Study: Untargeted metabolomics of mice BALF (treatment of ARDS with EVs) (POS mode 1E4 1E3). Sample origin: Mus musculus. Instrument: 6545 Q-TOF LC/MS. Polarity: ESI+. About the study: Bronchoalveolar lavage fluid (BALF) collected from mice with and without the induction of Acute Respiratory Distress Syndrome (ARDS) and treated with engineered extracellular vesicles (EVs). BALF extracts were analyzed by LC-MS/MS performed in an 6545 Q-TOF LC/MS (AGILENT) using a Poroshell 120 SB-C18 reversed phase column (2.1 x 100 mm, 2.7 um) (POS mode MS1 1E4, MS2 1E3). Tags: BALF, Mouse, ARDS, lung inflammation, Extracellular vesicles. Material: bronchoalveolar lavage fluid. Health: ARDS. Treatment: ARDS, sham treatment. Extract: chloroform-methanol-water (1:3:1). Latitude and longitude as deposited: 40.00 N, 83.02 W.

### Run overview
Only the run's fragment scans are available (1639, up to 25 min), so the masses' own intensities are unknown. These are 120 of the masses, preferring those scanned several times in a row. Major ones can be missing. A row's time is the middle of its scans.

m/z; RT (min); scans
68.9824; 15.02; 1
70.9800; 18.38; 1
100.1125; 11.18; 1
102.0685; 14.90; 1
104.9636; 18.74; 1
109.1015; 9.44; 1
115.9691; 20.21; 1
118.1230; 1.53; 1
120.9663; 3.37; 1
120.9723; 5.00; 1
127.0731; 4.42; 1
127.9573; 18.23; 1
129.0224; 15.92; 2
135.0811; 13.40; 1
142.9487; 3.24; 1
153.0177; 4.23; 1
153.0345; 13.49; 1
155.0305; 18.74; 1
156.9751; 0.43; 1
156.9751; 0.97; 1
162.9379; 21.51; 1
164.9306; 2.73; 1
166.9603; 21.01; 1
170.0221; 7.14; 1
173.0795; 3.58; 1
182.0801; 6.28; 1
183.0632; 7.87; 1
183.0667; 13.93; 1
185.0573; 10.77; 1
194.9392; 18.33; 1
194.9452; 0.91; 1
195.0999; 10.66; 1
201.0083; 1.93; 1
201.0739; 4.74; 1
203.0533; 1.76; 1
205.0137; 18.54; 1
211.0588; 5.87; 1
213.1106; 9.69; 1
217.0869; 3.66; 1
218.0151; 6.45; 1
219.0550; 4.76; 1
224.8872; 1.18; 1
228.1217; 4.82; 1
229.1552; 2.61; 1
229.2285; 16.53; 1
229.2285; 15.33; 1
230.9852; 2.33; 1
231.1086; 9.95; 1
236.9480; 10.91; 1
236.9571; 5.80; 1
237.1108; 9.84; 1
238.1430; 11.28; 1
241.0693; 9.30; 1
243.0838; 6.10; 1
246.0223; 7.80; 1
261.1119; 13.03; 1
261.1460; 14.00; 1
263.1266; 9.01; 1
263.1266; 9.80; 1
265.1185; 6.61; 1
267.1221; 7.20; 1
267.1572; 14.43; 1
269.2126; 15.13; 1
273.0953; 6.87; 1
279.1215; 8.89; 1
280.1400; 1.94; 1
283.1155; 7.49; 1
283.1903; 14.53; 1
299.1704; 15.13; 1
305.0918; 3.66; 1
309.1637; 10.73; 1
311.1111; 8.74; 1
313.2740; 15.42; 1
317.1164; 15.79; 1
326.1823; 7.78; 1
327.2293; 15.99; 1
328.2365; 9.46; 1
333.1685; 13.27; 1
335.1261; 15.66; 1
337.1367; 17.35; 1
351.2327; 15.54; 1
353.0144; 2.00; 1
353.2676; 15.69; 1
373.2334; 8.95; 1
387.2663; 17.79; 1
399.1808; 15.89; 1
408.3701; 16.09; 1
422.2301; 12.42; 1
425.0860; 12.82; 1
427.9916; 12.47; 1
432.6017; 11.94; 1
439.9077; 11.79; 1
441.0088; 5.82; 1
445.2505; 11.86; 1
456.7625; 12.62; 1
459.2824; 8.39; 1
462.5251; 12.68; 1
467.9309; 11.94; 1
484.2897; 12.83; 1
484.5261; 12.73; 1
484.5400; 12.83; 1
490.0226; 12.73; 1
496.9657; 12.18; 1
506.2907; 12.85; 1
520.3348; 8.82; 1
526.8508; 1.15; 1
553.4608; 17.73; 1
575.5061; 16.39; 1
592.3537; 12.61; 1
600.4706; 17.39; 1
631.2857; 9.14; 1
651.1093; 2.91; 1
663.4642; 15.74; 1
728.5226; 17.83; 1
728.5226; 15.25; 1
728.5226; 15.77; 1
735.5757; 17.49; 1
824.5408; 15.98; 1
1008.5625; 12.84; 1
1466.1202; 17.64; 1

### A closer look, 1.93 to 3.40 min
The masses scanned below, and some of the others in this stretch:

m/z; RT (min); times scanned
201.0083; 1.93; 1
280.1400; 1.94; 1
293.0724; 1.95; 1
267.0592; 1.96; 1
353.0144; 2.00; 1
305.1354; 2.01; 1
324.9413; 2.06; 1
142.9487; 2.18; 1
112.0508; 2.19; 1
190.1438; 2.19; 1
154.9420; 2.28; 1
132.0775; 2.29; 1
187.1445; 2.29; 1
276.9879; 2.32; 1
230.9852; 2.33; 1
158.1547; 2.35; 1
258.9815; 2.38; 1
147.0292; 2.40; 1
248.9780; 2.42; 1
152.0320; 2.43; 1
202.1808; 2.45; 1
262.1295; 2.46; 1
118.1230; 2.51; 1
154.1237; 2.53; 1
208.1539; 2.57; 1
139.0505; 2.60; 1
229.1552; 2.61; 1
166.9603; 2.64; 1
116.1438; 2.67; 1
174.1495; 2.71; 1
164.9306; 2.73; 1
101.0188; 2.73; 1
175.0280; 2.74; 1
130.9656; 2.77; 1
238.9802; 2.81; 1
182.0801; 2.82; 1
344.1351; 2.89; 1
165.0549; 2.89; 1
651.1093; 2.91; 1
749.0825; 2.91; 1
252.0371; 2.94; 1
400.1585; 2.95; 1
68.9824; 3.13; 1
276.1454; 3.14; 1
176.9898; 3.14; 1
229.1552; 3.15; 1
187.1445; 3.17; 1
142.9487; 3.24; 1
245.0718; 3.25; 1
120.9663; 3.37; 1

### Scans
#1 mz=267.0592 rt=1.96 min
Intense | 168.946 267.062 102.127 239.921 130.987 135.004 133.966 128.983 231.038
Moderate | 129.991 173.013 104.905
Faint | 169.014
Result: Mass differences fit 2 H2O to 231.038. Formula: undetermined. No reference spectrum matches.

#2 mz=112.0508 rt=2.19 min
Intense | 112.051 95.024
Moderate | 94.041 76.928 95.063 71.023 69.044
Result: Likely Cytosine, N=c1ccnc(O)[nH]1 (C4H5N3O, [M+H]+). Likely class: Diazines.
Peak assignments:
  m/z 69.044 C3H5N2+
  m/z 71.023 C2H3N2O+
  m/z 94.041 C4H4N3+
  m/z 95.024 C4H3N2O+
  m/z 112.051 precursor
Ranked candidates for C4H5N3O [M+H]+:
  Cytosine, N=c1ccnc(O)[nH]1 0.86
  other 0.14

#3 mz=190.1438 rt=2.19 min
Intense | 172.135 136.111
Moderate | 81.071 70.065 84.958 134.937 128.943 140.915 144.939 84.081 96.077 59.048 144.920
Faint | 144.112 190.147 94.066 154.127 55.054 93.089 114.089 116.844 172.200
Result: C9H20NO3+; most likely C9H19NO3 as [M+H]+. No structure assigned.
Peak assignments:
  m/z 59.048 C3H7O+
  m/z 70.065 C4H8N+
  m/z 81.071 C6H9+
  m/z 84.081 C5H10N+
  m/z 172.135 C9H18NO2+

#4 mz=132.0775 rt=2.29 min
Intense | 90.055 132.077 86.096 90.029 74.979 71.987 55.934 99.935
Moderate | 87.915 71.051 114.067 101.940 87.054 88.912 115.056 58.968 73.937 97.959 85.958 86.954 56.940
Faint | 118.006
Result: Tentatively Creatine, CN(CC(=O)O)C(=N)N (C4H9N3O2, [M+H]+).

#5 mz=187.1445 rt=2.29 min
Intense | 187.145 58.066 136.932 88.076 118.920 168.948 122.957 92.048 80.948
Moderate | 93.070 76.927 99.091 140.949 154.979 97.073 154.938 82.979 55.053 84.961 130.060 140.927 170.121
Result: C9H19N2O2+; most likely C9H18N2O2 as [M+H]+. No structure assigned. Much of the strong signal is not assigned to this ion.

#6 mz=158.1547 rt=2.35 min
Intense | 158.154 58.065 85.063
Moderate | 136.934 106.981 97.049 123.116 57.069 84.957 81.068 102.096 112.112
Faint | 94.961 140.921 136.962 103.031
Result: C9H20NO+; most likely C9H19NO as [M+H]+. No structure assigned. This scan alone may not settle the call.
Peak assignments:
  m/z 57.069 C4H9+
  m/z 58.065 C3H8N+
  m/z 112.112 C7H14N+
  m/z 158.154 precursor
Ranked candidates for C9H19NO [M+H]+:
  2,2,6,6-Tetramethyl-4-piperidinol, CC1(C)CC(O)CC(C)(C)N1 0.37
  other 0.63

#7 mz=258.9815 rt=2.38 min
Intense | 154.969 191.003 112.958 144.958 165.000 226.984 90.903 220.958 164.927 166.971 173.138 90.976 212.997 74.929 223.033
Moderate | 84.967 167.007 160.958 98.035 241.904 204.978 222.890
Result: Reads as inorganic or metal-containing ion. This scan alone may not settle the call.

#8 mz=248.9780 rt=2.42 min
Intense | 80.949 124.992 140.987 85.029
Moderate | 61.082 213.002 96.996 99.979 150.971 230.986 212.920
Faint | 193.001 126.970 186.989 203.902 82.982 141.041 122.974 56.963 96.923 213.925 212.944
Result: Mass differences fit HCl to 213.002. Formula: undetermined. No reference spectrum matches.

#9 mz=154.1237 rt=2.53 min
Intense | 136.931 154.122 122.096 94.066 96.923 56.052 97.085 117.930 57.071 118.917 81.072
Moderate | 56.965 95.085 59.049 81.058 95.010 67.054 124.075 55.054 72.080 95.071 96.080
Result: Formula: undetermined. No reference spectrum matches.

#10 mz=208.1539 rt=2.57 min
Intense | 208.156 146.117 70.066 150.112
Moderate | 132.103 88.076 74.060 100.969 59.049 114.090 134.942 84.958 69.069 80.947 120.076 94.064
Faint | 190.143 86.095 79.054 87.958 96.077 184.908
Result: Ion formula C9H22NO4+; adduct and structure open.
Peak assignments:
  m/z 59.049 C3H7O+
  m/z 70.066 C4H8N+
  m/z 74.060 C3H8NO+
  m/z 79.054 C6H7+
  m/z 88.076 C4H10NO+
  m/z 132.103 C6H14NO2+
  m/z 146.117 C7H16NO2+
  m/z 150.112 C6H16NO3+
  m/z 208.156 precursor
Ranked candidates for C9H22NO4 [M]+:
  tris(2-hydroxyethyl)-(2-hydroxypropyl)azanium, CC(O)C[N+](CCO)(CCO)CCO 0.19
  other 0.81

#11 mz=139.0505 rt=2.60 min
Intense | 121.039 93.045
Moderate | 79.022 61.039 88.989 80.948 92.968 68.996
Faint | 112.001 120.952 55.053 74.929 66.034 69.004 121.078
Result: C6H7N2O2+; most likely C6H6N2O2 as [M+H]+. No structure assigned.
Peak assignments:
  m/z 55.053 C4H7+
  m/z 93.045 C5H5N2+
  m/z 121.039 C6H5N2O+
Ranked candidates for C6H6N2O2 [M+H]+:
  Urocanic acid, O=C(O)C=Cc1cnc[nH]1 0.23
  2-aminonicotinic acid, Nc1ncccc1C(=O)O 0.05
  Nicoxamat, O=C(NO)c1cccnc1 0.03
  other 0.69

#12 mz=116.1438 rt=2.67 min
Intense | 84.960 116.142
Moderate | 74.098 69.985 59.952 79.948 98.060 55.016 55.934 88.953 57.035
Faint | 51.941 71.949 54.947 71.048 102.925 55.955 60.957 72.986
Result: C7H18N+; most likely C7H17N as [M+H]+. No structure assigned. Much of the strong signal is not assigned to this ion.

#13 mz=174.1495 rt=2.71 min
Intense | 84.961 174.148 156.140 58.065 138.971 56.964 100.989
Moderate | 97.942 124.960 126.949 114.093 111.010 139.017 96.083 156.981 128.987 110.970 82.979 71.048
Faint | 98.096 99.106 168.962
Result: C9H20NO2+; most likely C9H19NO2 as [M+H]+. No structure assigned. Much of the strong signal is not assigned to this ion.

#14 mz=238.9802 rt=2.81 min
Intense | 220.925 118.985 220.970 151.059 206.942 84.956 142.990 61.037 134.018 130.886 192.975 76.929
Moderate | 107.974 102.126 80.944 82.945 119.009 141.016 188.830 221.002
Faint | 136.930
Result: Mass differences fit H2O to 220.970, CH2O2 to 192.975. Formula: undetermined. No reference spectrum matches.

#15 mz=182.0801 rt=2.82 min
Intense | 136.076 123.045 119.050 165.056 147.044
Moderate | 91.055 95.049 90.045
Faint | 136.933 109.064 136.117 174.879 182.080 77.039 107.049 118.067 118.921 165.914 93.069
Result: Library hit: Tyrosine; C9H11NO3; [M+H]+; NC(Cc1ccc(O)cc1)C(=O)O. Class: Organic acids and derivatives / Carboxylic acids and derivatives.
Peak assignments:
  m/z 91.055 C7H7+
  m/z 95.049 C6H7O+
  m/z 119.050 C8H7O+
  m/z 123.045 C7H7O2+
  m/z 136.076 C8H10NO+
  m/z 147.044 C9H7O2+
  m/z 165.056 C9H9O3+
  m/z 182.080 precursor

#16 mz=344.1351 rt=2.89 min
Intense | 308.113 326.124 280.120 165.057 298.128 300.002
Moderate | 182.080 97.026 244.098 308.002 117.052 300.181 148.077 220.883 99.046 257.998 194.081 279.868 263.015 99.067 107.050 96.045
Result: Ion formula C15H22NO8+; adduct and structure open.
Peak assignments:
  m/z 96.045 C5H6NO+
  m/z 107.050 C7H7O+
  m/z 148.077 C9H10NO+
  m/z 194.081 C10H12NO3+
  m/z 244.098 C14H14NO3+
  m/z 280.120 C14H18NO5+
  m/z 298.128 C14H20NO6+
  m/z 308.113 C15H18NO6+
  m/z 326.124 C15H20NO7+
Ranked candidates for C15H21NO8 [M+H]+:
  O=C(O)C(Cc1ccc(O)cc1)NCC(=O)C(O)C(O)C(O)CO 0.10
  N-(1-deoxy-fructopyranos-1-yl)-tyrosine betaine, O=C(O)C(Cc1ccc(O)cc1)NCC1(O)OCC(O)C(O)C1O 0.03
  N-Fructosyl tyrosine, O=C(O)C(Cc1ccc(O)cc1)NCC1(O)OC(CO)C(O)C1O 0.03
  other 0.84

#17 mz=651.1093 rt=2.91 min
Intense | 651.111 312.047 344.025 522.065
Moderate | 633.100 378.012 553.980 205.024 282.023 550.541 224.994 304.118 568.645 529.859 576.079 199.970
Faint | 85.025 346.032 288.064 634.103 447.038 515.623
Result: Level 4: C22H27ClF3N2O15+.
Peak assignments:
  m/z 85.025 C2H4F3+
  m/z 576.079 C20H22ClF3NO13+
  m/z 633.100 C22H25ClF3N2O14+
  m/z 651.111 precursor

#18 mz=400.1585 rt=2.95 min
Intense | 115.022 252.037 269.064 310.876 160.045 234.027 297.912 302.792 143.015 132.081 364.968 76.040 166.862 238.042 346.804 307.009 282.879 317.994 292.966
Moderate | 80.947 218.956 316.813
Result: Formula: undetermined. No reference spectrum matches.

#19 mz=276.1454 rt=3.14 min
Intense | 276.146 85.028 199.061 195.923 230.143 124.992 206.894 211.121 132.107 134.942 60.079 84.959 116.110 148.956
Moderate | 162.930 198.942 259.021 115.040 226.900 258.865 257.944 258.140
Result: Ion formula probably C12H22NO6+. Much of the strong signal is not assigned to this ion.

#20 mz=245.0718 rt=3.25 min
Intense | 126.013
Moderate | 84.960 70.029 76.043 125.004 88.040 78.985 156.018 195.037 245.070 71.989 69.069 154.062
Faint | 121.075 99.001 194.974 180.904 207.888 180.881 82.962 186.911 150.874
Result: C8H13N4O3S+; most likely C8H12N4O3S as [M+H]+. No structure assigned.
Peak assignments:
  m/z 69.069 C5H9+
  m/z 70.029 C3H4NO+
  m/z 71.989 C2H2NS+
  m/z 78.985 CH3O2S+
  m/z 88.040 C3H6NO2+
  m/z 99.001 C3H3N2S+
  m/z 126.013 C4H4N3S+
  m/z 154.062 C6H8N3O2+
  m/z 245.070 precursor

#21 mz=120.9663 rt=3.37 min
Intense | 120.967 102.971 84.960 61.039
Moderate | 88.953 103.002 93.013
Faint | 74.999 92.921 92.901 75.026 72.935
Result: Reads as inorganic or metal-containing ion.

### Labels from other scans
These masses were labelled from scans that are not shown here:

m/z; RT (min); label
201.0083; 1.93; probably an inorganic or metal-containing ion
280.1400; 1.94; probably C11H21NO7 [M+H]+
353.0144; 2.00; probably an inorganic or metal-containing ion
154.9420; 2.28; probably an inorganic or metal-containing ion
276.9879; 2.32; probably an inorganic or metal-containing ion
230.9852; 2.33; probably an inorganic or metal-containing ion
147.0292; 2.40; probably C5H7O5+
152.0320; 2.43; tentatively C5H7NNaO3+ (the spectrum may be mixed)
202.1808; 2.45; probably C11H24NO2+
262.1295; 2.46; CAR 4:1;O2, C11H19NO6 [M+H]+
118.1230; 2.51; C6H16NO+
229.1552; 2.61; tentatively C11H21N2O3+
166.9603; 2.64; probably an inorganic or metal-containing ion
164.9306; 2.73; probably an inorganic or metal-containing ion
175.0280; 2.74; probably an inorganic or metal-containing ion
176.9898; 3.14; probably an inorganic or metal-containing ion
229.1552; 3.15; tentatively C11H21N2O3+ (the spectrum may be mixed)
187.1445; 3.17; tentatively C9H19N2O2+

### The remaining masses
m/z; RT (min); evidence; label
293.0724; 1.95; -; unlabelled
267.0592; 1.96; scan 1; unlabelled
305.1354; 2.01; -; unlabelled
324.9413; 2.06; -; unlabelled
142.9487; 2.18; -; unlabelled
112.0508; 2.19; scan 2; likely Cytosine, C4H5N3O [M+H]+
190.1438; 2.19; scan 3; probably C9H19NO3 [M+H]+
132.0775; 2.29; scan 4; tentatively Creatine, C4H9N3O2 [M+H]+
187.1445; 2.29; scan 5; probably C9H18N2O2 [M+H]+ (the spectrum may be mixed)
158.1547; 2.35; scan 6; probably C9H19NO [M+H]+
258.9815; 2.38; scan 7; probably an inorganic or metal-containing ion
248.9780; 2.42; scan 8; unlabelled
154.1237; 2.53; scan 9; unlabelled
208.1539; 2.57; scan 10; C9H22NO4+
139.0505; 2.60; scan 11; probably C6H6N2O2 [M+H]+
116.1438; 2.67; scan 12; probably C7H17N [M+H]+ (the spectrum may be mixed)
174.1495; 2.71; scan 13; probably C9H19NO2 [M+H]+ (the spectrum may be mixed)
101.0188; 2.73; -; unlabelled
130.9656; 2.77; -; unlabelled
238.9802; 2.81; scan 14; unlabelled
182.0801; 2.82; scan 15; putatively Tyrosine, C9H11NO3 [M+H]+
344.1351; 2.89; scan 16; C15H22NO8+
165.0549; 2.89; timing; probably [M+H-NH3]+ of the molecule that gives 182.0801 (putatively Tyrosine)
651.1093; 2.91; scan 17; C22H27ClF3N2O15+
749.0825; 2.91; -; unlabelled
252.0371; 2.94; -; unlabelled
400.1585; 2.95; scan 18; unlabelled
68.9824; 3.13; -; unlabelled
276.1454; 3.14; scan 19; tentatively C12H22NO6+ (the spectrum may be mixed)
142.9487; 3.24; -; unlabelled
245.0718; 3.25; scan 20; probably C8H12N4O3S [M+H]+
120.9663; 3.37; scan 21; probably an inorganic or metal-containing ion

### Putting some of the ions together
- At 2.82 min, 2 masses probably come from one molecule, putatively Tyrosine (C9H11NO3): 182.0801 [M+H]+ and 165.0549 [M+H-NH3]+.